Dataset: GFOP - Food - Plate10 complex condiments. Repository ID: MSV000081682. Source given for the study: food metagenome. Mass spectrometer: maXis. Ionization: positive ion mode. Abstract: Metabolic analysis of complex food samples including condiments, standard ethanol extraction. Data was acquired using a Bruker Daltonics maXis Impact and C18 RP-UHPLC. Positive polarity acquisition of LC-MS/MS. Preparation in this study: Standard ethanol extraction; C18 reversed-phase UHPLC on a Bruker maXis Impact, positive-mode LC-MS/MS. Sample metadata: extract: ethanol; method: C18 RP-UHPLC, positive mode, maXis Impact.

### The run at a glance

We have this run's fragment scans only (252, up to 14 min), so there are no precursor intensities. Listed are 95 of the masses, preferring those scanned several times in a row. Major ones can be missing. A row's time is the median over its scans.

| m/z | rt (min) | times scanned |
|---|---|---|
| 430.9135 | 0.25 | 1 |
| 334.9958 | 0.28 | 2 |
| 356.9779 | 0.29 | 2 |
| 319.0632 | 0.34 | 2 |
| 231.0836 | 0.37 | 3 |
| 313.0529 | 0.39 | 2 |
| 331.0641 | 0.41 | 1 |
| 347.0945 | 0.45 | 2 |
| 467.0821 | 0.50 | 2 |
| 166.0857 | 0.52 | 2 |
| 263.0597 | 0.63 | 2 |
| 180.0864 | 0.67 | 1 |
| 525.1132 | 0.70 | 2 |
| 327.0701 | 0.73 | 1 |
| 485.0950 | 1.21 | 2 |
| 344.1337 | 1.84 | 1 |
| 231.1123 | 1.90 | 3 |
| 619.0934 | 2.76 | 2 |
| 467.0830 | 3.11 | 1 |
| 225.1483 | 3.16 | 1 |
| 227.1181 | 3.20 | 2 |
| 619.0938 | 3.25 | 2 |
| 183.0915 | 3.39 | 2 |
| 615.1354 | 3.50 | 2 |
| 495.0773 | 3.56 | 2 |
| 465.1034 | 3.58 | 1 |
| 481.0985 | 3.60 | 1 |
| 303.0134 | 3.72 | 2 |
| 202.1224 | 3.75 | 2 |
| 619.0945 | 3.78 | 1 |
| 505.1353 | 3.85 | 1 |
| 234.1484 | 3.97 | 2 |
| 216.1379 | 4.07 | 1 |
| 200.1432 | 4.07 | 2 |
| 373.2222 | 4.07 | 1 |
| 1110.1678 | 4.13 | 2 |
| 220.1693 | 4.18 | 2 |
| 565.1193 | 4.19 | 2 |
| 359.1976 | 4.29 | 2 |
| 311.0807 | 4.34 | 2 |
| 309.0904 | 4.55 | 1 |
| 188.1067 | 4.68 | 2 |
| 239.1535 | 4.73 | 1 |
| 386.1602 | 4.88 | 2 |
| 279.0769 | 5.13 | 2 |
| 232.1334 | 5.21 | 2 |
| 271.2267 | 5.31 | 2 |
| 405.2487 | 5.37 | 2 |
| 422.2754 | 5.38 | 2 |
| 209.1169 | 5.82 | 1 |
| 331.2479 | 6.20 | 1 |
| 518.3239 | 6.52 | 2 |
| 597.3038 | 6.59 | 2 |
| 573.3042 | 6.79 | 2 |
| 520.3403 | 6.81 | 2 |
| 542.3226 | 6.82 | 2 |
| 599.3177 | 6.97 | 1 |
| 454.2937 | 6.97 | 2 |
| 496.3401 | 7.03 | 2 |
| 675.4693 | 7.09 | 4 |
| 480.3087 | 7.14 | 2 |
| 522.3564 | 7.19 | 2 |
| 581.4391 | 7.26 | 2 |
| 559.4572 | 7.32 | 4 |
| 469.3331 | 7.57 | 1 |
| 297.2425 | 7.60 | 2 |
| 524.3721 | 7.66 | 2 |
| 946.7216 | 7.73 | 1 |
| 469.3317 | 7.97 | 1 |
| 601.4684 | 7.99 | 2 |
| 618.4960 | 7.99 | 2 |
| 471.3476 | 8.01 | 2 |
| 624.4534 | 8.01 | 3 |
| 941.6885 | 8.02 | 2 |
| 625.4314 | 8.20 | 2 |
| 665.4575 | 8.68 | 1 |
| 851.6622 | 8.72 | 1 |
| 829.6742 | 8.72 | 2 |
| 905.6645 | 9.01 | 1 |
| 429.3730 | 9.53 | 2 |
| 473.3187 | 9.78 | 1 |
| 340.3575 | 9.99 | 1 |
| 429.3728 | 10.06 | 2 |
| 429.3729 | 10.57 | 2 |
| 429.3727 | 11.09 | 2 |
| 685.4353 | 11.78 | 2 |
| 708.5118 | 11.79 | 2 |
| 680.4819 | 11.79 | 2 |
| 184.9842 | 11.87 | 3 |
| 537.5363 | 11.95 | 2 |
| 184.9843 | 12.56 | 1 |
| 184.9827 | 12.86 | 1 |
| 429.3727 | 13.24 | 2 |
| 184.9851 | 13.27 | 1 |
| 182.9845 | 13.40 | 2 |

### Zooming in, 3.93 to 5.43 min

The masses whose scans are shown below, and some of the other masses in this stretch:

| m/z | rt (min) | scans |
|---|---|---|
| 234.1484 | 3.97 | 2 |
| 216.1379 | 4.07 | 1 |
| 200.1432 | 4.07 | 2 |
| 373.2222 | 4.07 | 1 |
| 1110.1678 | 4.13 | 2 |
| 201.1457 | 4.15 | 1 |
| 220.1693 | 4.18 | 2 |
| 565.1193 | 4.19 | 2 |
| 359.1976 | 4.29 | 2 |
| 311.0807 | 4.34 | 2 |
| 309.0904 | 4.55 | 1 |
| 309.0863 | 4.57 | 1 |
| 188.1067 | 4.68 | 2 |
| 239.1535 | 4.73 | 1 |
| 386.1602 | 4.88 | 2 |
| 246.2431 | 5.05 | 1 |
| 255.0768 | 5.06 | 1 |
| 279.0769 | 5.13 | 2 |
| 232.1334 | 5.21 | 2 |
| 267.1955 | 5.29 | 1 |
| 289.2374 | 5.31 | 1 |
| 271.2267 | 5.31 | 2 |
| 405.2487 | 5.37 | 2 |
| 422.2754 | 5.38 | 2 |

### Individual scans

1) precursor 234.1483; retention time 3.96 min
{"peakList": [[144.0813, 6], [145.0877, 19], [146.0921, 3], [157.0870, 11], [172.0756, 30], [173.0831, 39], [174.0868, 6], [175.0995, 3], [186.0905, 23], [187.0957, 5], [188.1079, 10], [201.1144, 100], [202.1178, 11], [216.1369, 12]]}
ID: Ion formula C14H20NO2+; adduct and structure open. (p = 1.00).
Peak formulas, by exact mass: m/z 144.0813 C10H10N+ (loss of C4H10O2); m/z 145.0877 C10H11N+•; m/z 172.0756 C11H10NO+; m/z 173.0831 C11H11NO+•; m/z 186.0905 C12H12NO+; m/z 201.1144 C13H15NO+•; m/z 216.1369 C14H18NO+ (loss of H2O)

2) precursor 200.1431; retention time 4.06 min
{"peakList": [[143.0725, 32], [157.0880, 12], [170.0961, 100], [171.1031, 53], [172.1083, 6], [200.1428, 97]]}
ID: Ion C14H18N+, likely [M+H]+ of C14H17N; structure open. (p = 0.98).
Peak formulas, by exact mass: m/z 143.0725 C10H9N+•; m/z 157.0880 C11H11N+•; m/z 170.0961 C12H12N+ (loss of C2H6); m/z 171.1031 C12H13N+•; m/z 200.1428 C14H18N+ precursor

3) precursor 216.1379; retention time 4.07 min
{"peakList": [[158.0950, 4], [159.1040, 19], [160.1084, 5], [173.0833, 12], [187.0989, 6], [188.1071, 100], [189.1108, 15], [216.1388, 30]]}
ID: Ion formula C14H18NO+; adduct and structure open. (p = 0.99).
Peak formulas, by exact mass: m/z 159.1040 C11H13N+•; m/z 173.0833 C11H11NO+•; m/z 188.1071 C12H14NO+ (loss of C2H4); m/z 216.1388 C14H18NO+ precursor
Candidates for C14H17NO [M+H]+, with the chance of each: 6-ethoxy-2,3,4-trimethylquinoline, CCOc1ccc2nc(C)c(C)c(C)c2c1 36%; 6-ethoxy-2,4,8-trimethylquinoline, CCOc1cc(C)c2nc(C)cc(C)c2c1 19%; none of these 45%

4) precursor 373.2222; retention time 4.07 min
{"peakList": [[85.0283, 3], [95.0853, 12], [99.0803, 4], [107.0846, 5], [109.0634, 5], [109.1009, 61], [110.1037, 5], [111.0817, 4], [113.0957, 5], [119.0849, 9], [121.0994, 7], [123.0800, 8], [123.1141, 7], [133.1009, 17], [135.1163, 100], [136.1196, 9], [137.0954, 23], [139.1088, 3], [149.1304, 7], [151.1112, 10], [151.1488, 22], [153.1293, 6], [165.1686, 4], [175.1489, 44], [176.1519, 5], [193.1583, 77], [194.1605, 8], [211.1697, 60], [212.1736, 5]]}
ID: Ion C19H33O7+, likely [M+H]+ of C19H32O7; structure open. (p = 0.97).
Peak formulas, by exact mass: m/z 95.0853 C7H11+; m/z 107.0846 C8H11+; m/z 109.1009 C8H13+; m/z 113.0957 C7H13O+; m/z 119.0849 C9H11+; m/z 123.0800 C8H11O+; m/z 133.1009 C10H13+; m/z 135.1163 C10H15+; m/z 137.0954 C9H13O+; m/z 151.1112 C10H15O+; m/z 193.1583 C13H21O+; m/z 211.1697 C13H23O2+
Candidates for C19H32O7 [M+H]+, with the chance of each: CC1=CC(=O)CC(C)(C)C1CCC(C)OC1OC(CO)C(O)C(O)C1O 12%; none of these 88%

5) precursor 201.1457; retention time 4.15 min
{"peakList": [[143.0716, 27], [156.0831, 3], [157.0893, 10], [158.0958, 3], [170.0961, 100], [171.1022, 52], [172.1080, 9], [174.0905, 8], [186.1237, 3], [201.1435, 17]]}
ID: Ion C14H18N+, likely [M+H]+ of C14H17N; structure open. What was isolated is the M+1 isotope of that ion. (p = 0.83)

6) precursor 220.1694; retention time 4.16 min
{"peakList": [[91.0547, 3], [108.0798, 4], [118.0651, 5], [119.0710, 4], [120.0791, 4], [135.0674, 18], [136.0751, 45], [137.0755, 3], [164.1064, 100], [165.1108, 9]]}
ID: [M+H]+ of C14H21NO; best candidate, uncertain: 6-Ethoxy-2,3,4-trimethyl-1,2,3,4-tetrahydroquinoline, CCOc1ccc2c(c1)C(C)CC(C)(C)N2. (p = 0.57).
Peak formulas, by exact mass: m/z 118.0651 C8H8N+; m/z 135.0674 C8H9NO+•; m/z 136.0751 C8H10NO+ (loss of C6H12); m/z 164.1064 C10H14NO+ (loss of C4H8)
Candidates for C14H21NO [M+H]+, with the chance of each: 6-Ethoxy-2,3,4-trimethyl-1,2,3,4-tetrahydroquinoline, CCOc1ccc2c(c1)C(C)CC(C)(C)N2 57%; 8-ethoxy-2,2,4-trimethyl-3,4-dihydro-1H-quinoline, CCOc1cccc2c1NC(C)(C)CC2C 22%; 7-ethoxy-2,2,4-trimethyl-3,4-dihydro-1H-quinoline, CCOc1ccc2c(c1)NC(C)(C)CC2C 5%; 7-ethoxy-1,1,3-trimethyl-2,3-dihydroinden-4-amine, CCOc1ccc(N)c2c1C(C)(C)CC2C 4%; none of these 12%

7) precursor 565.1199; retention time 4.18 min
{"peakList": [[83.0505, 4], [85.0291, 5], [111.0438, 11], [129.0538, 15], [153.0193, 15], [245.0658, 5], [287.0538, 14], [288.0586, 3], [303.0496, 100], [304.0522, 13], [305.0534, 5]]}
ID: Ion formula C25H25O15+; adduct and structure open. (p = 0.99).
Peak formulas, by exact mass: m/z 85.0291 C4H5O2+; m/z 111.0438 C6H7O2+; m/z 129.0538 C6H9O3+; m/z 245.0658 C10H13O7+; m/z 287.0538 C15H11O6+; m/z 303.0496 C15H11O7+

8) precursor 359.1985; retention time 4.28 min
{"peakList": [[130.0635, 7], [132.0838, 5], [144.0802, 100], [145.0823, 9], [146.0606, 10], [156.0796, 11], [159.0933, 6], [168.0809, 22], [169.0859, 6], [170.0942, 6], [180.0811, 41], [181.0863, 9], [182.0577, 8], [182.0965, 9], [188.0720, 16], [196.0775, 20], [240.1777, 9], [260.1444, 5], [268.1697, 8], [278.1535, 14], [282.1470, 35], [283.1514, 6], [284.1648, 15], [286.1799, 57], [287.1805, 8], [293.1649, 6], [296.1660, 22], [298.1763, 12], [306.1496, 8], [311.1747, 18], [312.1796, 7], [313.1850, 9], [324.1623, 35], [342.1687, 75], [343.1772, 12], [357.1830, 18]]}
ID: Ion C20H27N2O4+, likely [M+H]+ of C20H26N2O4; structure open. (p = 0.86).
Peak formulas, by exact mass: m/z 144.0802 C10H10N+; m/z 146.0606 C9H8NO+; m/z 156.0796 C11H10N+; m/z 168.0809 C12H10N+; m/z 180.0811 C13H10N+; m/z 182.0965 C13H12N+; m/z 268.1697 C18H22NO+ (loss of C2H5NO3); m/z 278.1535 C19H20NO+; m/z 282.1470 C18H20NO2+ (loss of C2H7NO2); m/z 284.1648 C18H22NO2+ (loss of C2H5NO2); m/z 286.1799 C18H24NO2+ (loss of C2H3NO2); m/z 293.1649 C19H21N2O+; m/z 311.1747 C19H23N2O2+ (loss of CH4O2); m/z 342.1687 C20H24NO4+ (loss of NH3); m/z 343.1772 C20H25NO4+•
Candidates for C20H26N2O4 [M+H]+, with the chance of each: O=C(O)CCCCCCCC1NC(C(=O)O)Cc2c1[nH]c1ccccc21 (in silico) 15%; none of these 85%

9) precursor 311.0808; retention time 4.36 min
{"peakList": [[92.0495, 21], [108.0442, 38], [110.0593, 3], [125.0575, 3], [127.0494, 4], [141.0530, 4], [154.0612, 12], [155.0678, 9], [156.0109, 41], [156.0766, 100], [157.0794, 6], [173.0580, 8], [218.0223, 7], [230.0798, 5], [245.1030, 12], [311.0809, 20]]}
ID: Level 2: Sulfadimethoxine | C12H14N4O4S | [M+H]+ | COc1cc(NS(=O)(=O)c2ccc(N)cc2)nc(OC)n1 The spectrum does not separate it from Sulfadoxine (COc1ncnc(NS(=O)(=O)c2ccc(N)cc2)c1OC).
Peak formulas, by exact mass: m/z 92.0495 C6H6N+; m/z 108.0442 C6H6NO+; m/z 110.0593 C6H8NO+; m/z 127.0494 C5H7N2O2+; m/z 154.0612 C6H8N3O2+; m/z 156.0109 C6H6NO2S+; m/z 156.0766 C6H10N3O2+; m/z 218.0223 C6H8N3O4S+ (loss of C6H7N); m/z 245.1030 C12H13N4O2+ (loss of H2O2S); m/z 311.0809 C12H15N4O4S+ precursor

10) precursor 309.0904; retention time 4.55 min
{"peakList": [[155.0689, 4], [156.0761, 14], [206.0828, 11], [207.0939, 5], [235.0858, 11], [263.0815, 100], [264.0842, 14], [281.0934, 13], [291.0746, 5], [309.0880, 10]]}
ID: Best ion formula, uncertain: C17H14ClN4+. The call may need more than this one scan.

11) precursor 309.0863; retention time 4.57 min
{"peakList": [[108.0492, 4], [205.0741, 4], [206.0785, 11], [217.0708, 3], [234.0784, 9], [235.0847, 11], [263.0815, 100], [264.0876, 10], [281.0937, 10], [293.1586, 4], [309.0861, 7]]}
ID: Likely Flazin, O=C(O)c1cc2c([nH]c3ccccc32)c(-c2ccc(CO)o2)n1 (C17H12N2O4, [M+H]+). (p = 0.80).
Peak formulas, by exact mass: m/z 235.0847 C15H11N2O+ (loss of C2H2O3); m/z 263.0815 C16H11N2O2+ (loss of CH2O2); m/z 309.0861 C17H13N2O4+ precursor
Candidates for C17H12N2O4 [M+H]+, with the chance of each: Flazin, O=C(O)c1cc2c([nH]c3ccccc32)c(-c2ccc(CO)o2)n1 80%; none of these 20%

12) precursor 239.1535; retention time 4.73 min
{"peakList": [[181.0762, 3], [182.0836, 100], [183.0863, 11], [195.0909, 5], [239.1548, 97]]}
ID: Ion formula C16H19N2+; adduct and structure open. (p = 1.00).
Peak formulas, by exact mass: m/z 182.0836 C12H10N2+•; m/z 195.0909 C13H11N2+ (loss of C3H8); m/z 239.1548 C16H19N2+ precursor

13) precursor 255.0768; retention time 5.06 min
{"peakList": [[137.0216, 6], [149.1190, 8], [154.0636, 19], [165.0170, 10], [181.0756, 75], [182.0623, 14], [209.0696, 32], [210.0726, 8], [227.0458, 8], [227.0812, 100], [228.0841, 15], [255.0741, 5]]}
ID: Mass differences fit CO to 227.0812, CH2O2 to 209.0696, C2H2O3 to 181.0756. Formula candidates: C14H11N2O3+ 0.96. Top candidate: [M+H]+ of C14H10N2O3. Under C14H11N2O3+: assigned product ions: 227.0812 C13H11N2O2+, 209.0696 C13H9N2O+, 181.0756 C12H9N2+.

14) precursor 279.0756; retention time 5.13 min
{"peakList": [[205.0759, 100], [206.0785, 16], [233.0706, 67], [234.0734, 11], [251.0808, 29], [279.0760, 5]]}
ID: Ion C16H11N2O3+, likely [M+H]+ of C16H10N2O3; structure open. (p = 0.99).
Peak formulas, by exact mass: m/z 205.0759 C14H9N2+ (loss of C2H2O3); m/z 233.0706 C15H9N2O+ (loss of CH2O2); m/z 251.0808 C15H11N2O2+ (loss of CO); m/z 279.0760 C16H11N2O3+ precursor
Candidates for C16H10N2O3 [M+H]+, with the chance of each: 1-(furan-3-yl)-9H-pyrido[3,4-b]indole-3-carboxylic acid, O=C(O)c1cc2c([nH]c3ccccc32)c(-c2ccoc2)n1 17%; Dehydroxymethylflazine, O=C(O)c1cc2c([nH]c3ccccc32)c(-c2ccco2)n1 15%; none of these 68%

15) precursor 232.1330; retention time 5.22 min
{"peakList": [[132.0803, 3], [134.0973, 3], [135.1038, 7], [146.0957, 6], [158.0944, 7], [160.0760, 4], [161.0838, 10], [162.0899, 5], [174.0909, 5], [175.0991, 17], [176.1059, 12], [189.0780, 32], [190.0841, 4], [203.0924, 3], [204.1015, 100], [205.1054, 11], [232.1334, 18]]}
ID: Ion C14H18NO2+, likely [M+H]+ of C14H17NO2; structure open. (p = 0.71).
Peak formulas, by exact mass: m/z 146.0957 C10H12N+ (loss of C4H6O2); m/z 161.0838 C10H11NO+•; m/z 174.0909 C11H12NO+ (loss of C3H6O); m/z 175.0991 C11H13NO+•; m/z 176.1059 C11H14NO+ (loss of C3H4O); m/z 189.0780 C11H11NO2+•; m/z 204.1015 C12H14NO2+ (loss of C2H4); m/z 232.1334 C14H18NO2+ precursor
Candidates for C14H17NO2 [M+H]+, with the chance of each: 6-ethoxy-2,2,4-trimethylquinolin-8-one, CCOC1=CC(=O)C2=NC(C)(C)C=C(C)C2=C1 17%; none of these 83%

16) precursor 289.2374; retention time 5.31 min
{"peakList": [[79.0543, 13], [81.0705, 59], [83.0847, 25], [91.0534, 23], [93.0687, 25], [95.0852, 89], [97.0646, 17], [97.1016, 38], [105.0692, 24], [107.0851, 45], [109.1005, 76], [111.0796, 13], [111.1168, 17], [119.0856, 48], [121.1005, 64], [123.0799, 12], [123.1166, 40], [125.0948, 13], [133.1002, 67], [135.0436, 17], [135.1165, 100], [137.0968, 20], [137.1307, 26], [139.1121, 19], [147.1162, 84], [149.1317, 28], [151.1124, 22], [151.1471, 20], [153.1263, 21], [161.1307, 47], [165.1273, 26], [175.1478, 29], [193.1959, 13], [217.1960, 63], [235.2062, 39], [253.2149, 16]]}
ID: Ion C16H33O4+, likely [M+H]+ of C16H32O4; structure open. (p = 1.00).
Peak formulas, by exact mass: m/z 79.0543 C6H7+; m/z 81.0705 C6H9+; m/z 83.0847 C6H11+; m/z 91.0534 C7H7+; m/z 93.0687 C7H9+; m/z 95.0852 C7H11+; m/z 97.0646 C6H9O+; m/z 97.1016 C7H13+; m/z 105.0692 C8H9+; m/z 107.0851 C8H11+; m/z 109.1005 C8H13+; m/z 111.0796 C7H11O+; m/z 111.1168 C8H15+; m/z 119.0856 C9H11+; m/z 121.1005 C9H13+; m/z 123.0799 C8H11O+; m/z 123.1166 C9H15+; m/z 125.0948 C8H13O+; m/z 133.1002 C10H13+; m/z 135.1165 C10H15+; m/z 139.1121 C9H15O+; m/z 147.1162 C11H15+; m/z 149.1317 C11H17+; m/z 151.1471 C11H19+; m/z 153.1263 C10H17O+; m/z 175.1478 C13H19+; m/z 235.2062 C16H27O+ (loss of 3 H2O); m/z 253.2149 C16H29O2+ (loss of 2 H2O)
Candidates for C16H32O4 [M+H]+, with the chance of each: 9,16-dihydroxy-palmitic acid, O=C(O)CCCCCCCC(O)CCCCCCCO 6%; 10,16-dihydroxyhexadecanoic acid, O=C(O)CCCCCCCCC(O)CCCCCCO 5%; 8,16-dihydroxyhexadecanoic acid, O=C(O)CCCCCCC(O)CCCCCCCCO 4%; none of these 85%

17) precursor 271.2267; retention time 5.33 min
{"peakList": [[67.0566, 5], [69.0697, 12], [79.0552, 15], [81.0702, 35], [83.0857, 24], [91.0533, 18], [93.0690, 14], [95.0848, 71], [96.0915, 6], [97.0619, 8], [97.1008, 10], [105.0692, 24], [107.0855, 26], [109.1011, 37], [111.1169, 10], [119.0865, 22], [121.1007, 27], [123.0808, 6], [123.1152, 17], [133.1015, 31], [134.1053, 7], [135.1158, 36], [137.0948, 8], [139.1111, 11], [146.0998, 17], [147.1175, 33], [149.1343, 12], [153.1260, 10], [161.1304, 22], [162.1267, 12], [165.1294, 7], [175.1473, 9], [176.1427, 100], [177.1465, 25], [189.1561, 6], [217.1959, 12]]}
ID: Ion C16H31O3+, likely [M+H]+ of C16H30O3; structure open. (p = 0.71).
Peak formulas, by exact mass: m/z 69.0697 C5H9+; m/z 81.0702 C6H9+; m/z 83.0857 C6H11+; m/z 91.0533 C7H7+; m/z 93.0690 C7H9+; m/z 95.0848 C7H11+; m/z 97.1008 C7H13+; m/z 105.0692 C8H9+; m/z 107.0855 C8H11+; m/z 109.1011 C8H13+; m/z 111.1169 C8H15+; m/z 121.1007 C9H13+; m/z 123.0808 C8H11O+; m/z 133.1015 C10H13+; m/z 135.1158 C10H15+; m/z 137.0948 C9H13O+; m/z 139.1111 C9H15O+; m/z 153.1260 C10H17O+; m/z 175.1473 C13H19+

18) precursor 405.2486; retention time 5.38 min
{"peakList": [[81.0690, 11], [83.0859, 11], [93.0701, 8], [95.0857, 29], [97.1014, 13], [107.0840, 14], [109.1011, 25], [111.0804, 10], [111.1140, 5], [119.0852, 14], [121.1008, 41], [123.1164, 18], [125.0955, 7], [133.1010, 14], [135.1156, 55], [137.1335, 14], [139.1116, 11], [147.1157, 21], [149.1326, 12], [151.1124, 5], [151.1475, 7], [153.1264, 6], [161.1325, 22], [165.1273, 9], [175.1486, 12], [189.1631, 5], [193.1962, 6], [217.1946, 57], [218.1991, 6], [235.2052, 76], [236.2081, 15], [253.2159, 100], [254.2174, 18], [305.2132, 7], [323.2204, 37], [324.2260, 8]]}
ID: Ion C20H37O8+, likely [M+H]+ of C20H36O8; structure open. (p = 0.99).
Peak formulas, by exact mass: m/z 81.0690 C6H9+; m/z 83.0859 C6H11+; m/z 93.0701 C7H9+; m/z 95.0857 C7H11+; m/z 97.1014 C7H13+; m/z 109.1011 C8H13+; m/z 111.0804 C7H11O+; m/z 119.0852 C9H11+; m/z 121.1008 C9H13+; m/z 123.1164 C9H15+; m/z 125.0955 C8H13O+; m/z 133.1010 C10H13+; m/z 135.1156 C10H15+; m/z 139.1116 C9H15O+; m/z 147.1157 C11H15+; m/z 149.1326 C11H17+; m/z 151.1475 C11H19+; m/z 153.1264 C10H17O+; m/z 161.1325 C12H17+; m/z 165.1273 C11H17O+; m/z 175.1486 C13H19+; m/z 189.1631 C14H21+; m/z 217.1946 C16H25+; m/z 235.2052 C16H27O+; m/z 253.2159 C16H29O2+; m/z 323.2204 C19H31O4+

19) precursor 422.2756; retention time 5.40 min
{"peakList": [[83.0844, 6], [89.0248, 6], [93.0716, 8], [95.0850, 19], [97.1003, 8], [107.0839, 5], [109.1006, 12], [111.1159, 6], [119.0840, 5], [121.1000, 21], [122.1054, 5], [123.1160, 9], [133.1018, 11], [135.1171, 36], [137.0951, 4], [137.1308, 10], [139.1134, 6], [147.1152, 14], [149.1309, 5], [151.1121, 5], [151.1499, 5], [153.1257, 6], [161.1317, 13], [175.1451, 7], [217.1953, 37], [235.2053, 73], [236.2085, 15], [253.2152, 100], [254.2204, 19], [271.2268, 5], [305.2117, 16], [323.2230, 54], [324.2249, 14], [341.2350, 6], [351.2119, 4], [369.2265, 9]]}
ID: Appears at about the same time as scan 18, and the two masses fit one molecule, C20H36O8, as [M+H]+ there and [M+NH4]+ here. That would make the ion C20H40NO8+.
Peak formulas, by exact mass: m/z 83.0844 C6H11+; m/z 95.0850 C7H11+; m/z 97.1003 C7H13+; m/z 109.1006 C8H13+; m/z 111.1159 C8H15+; m/z 121.1000 C9H13+; m/z 123.1160 C9H15+; m/z 135.1171 C10H15+; m/z 137.0951 C9H13O+; m/z 151.1121 C10H15O+; m/z 161.1317 C12H17+; m/z 217.1953 C16H25+; m/z 253.2152 C16H29O2+; m/z 271.2268 C16H31O3+; m/z 305.2117 C19H29O3+; m/z 369.2265 C20H33O6+ (loss of 2 H2O + NH3)

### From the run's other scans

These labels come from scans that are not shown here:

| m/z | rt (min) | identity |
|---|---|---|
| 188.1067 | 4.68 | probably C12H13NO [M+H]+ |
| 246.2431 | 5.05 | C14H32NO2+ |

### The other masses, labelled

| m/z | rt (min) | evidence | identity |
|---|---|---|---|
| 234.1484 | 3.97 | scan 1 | C14H20NO2+ |
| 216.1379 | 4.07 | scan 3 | C14H18NO+ |
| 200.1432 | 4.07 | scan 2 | probably C14H17N [M+H]+ |
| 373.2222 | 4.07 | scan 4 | probably C19H32O7 [M+H]+ |
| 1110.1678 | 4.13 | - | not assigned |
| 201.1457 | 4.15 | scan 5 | perhaps an isotope peak of C14H18N+ |
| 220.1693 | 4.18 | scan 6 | tentatively 6-Ethoxy-2,3,4-trimethyl-1,2,3,4-tetrahydroquinoline, C14H21NO [M+H]+, usually a lab contaminant |
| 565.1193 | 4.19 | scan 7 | C25H25O15+ |
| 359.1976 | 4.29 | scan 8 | probably C20H26N2O4 [M+H]+ |
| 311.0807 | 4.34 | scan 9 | putatively Sulfadimethoxine or an isomer, C12H14N4O4S [M+H]+, often an added standard |
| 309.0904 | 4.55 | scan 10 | tentatively C17H14ClN4+ |
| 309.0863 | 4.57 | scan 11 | likely Flazin, C17H12N2O4 [M+H]+ |
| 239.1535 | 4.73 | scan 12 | C16H19N2+ |
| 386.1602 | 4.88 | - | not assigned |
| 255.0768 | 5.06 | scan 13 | not assigned |
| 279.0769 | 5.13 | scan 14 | probably C16H10N2O3 [M+H]+ |
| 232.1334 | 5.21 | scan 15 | probably C14H17NO2 [M+H]+ |
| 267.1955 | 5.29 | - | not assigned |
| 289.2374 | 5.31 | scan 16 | probably C16H32O4 [M+H]+ |
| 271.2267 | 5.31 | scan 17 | probably C16H30O3 [M+H]+ |
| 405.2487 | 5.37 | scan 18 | probably C20H36O8 [M+H]+ |
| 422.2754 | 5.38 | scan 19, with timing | probably [M+NH4]+ of the molecule that gives 405.2487 (C20H36O8) |

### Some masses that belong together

- At 5.37 min, 2 masses probably come from one molecule, C20H36O8: 405.2487 [M+H]+ and 422.2754 [M+NH4]+.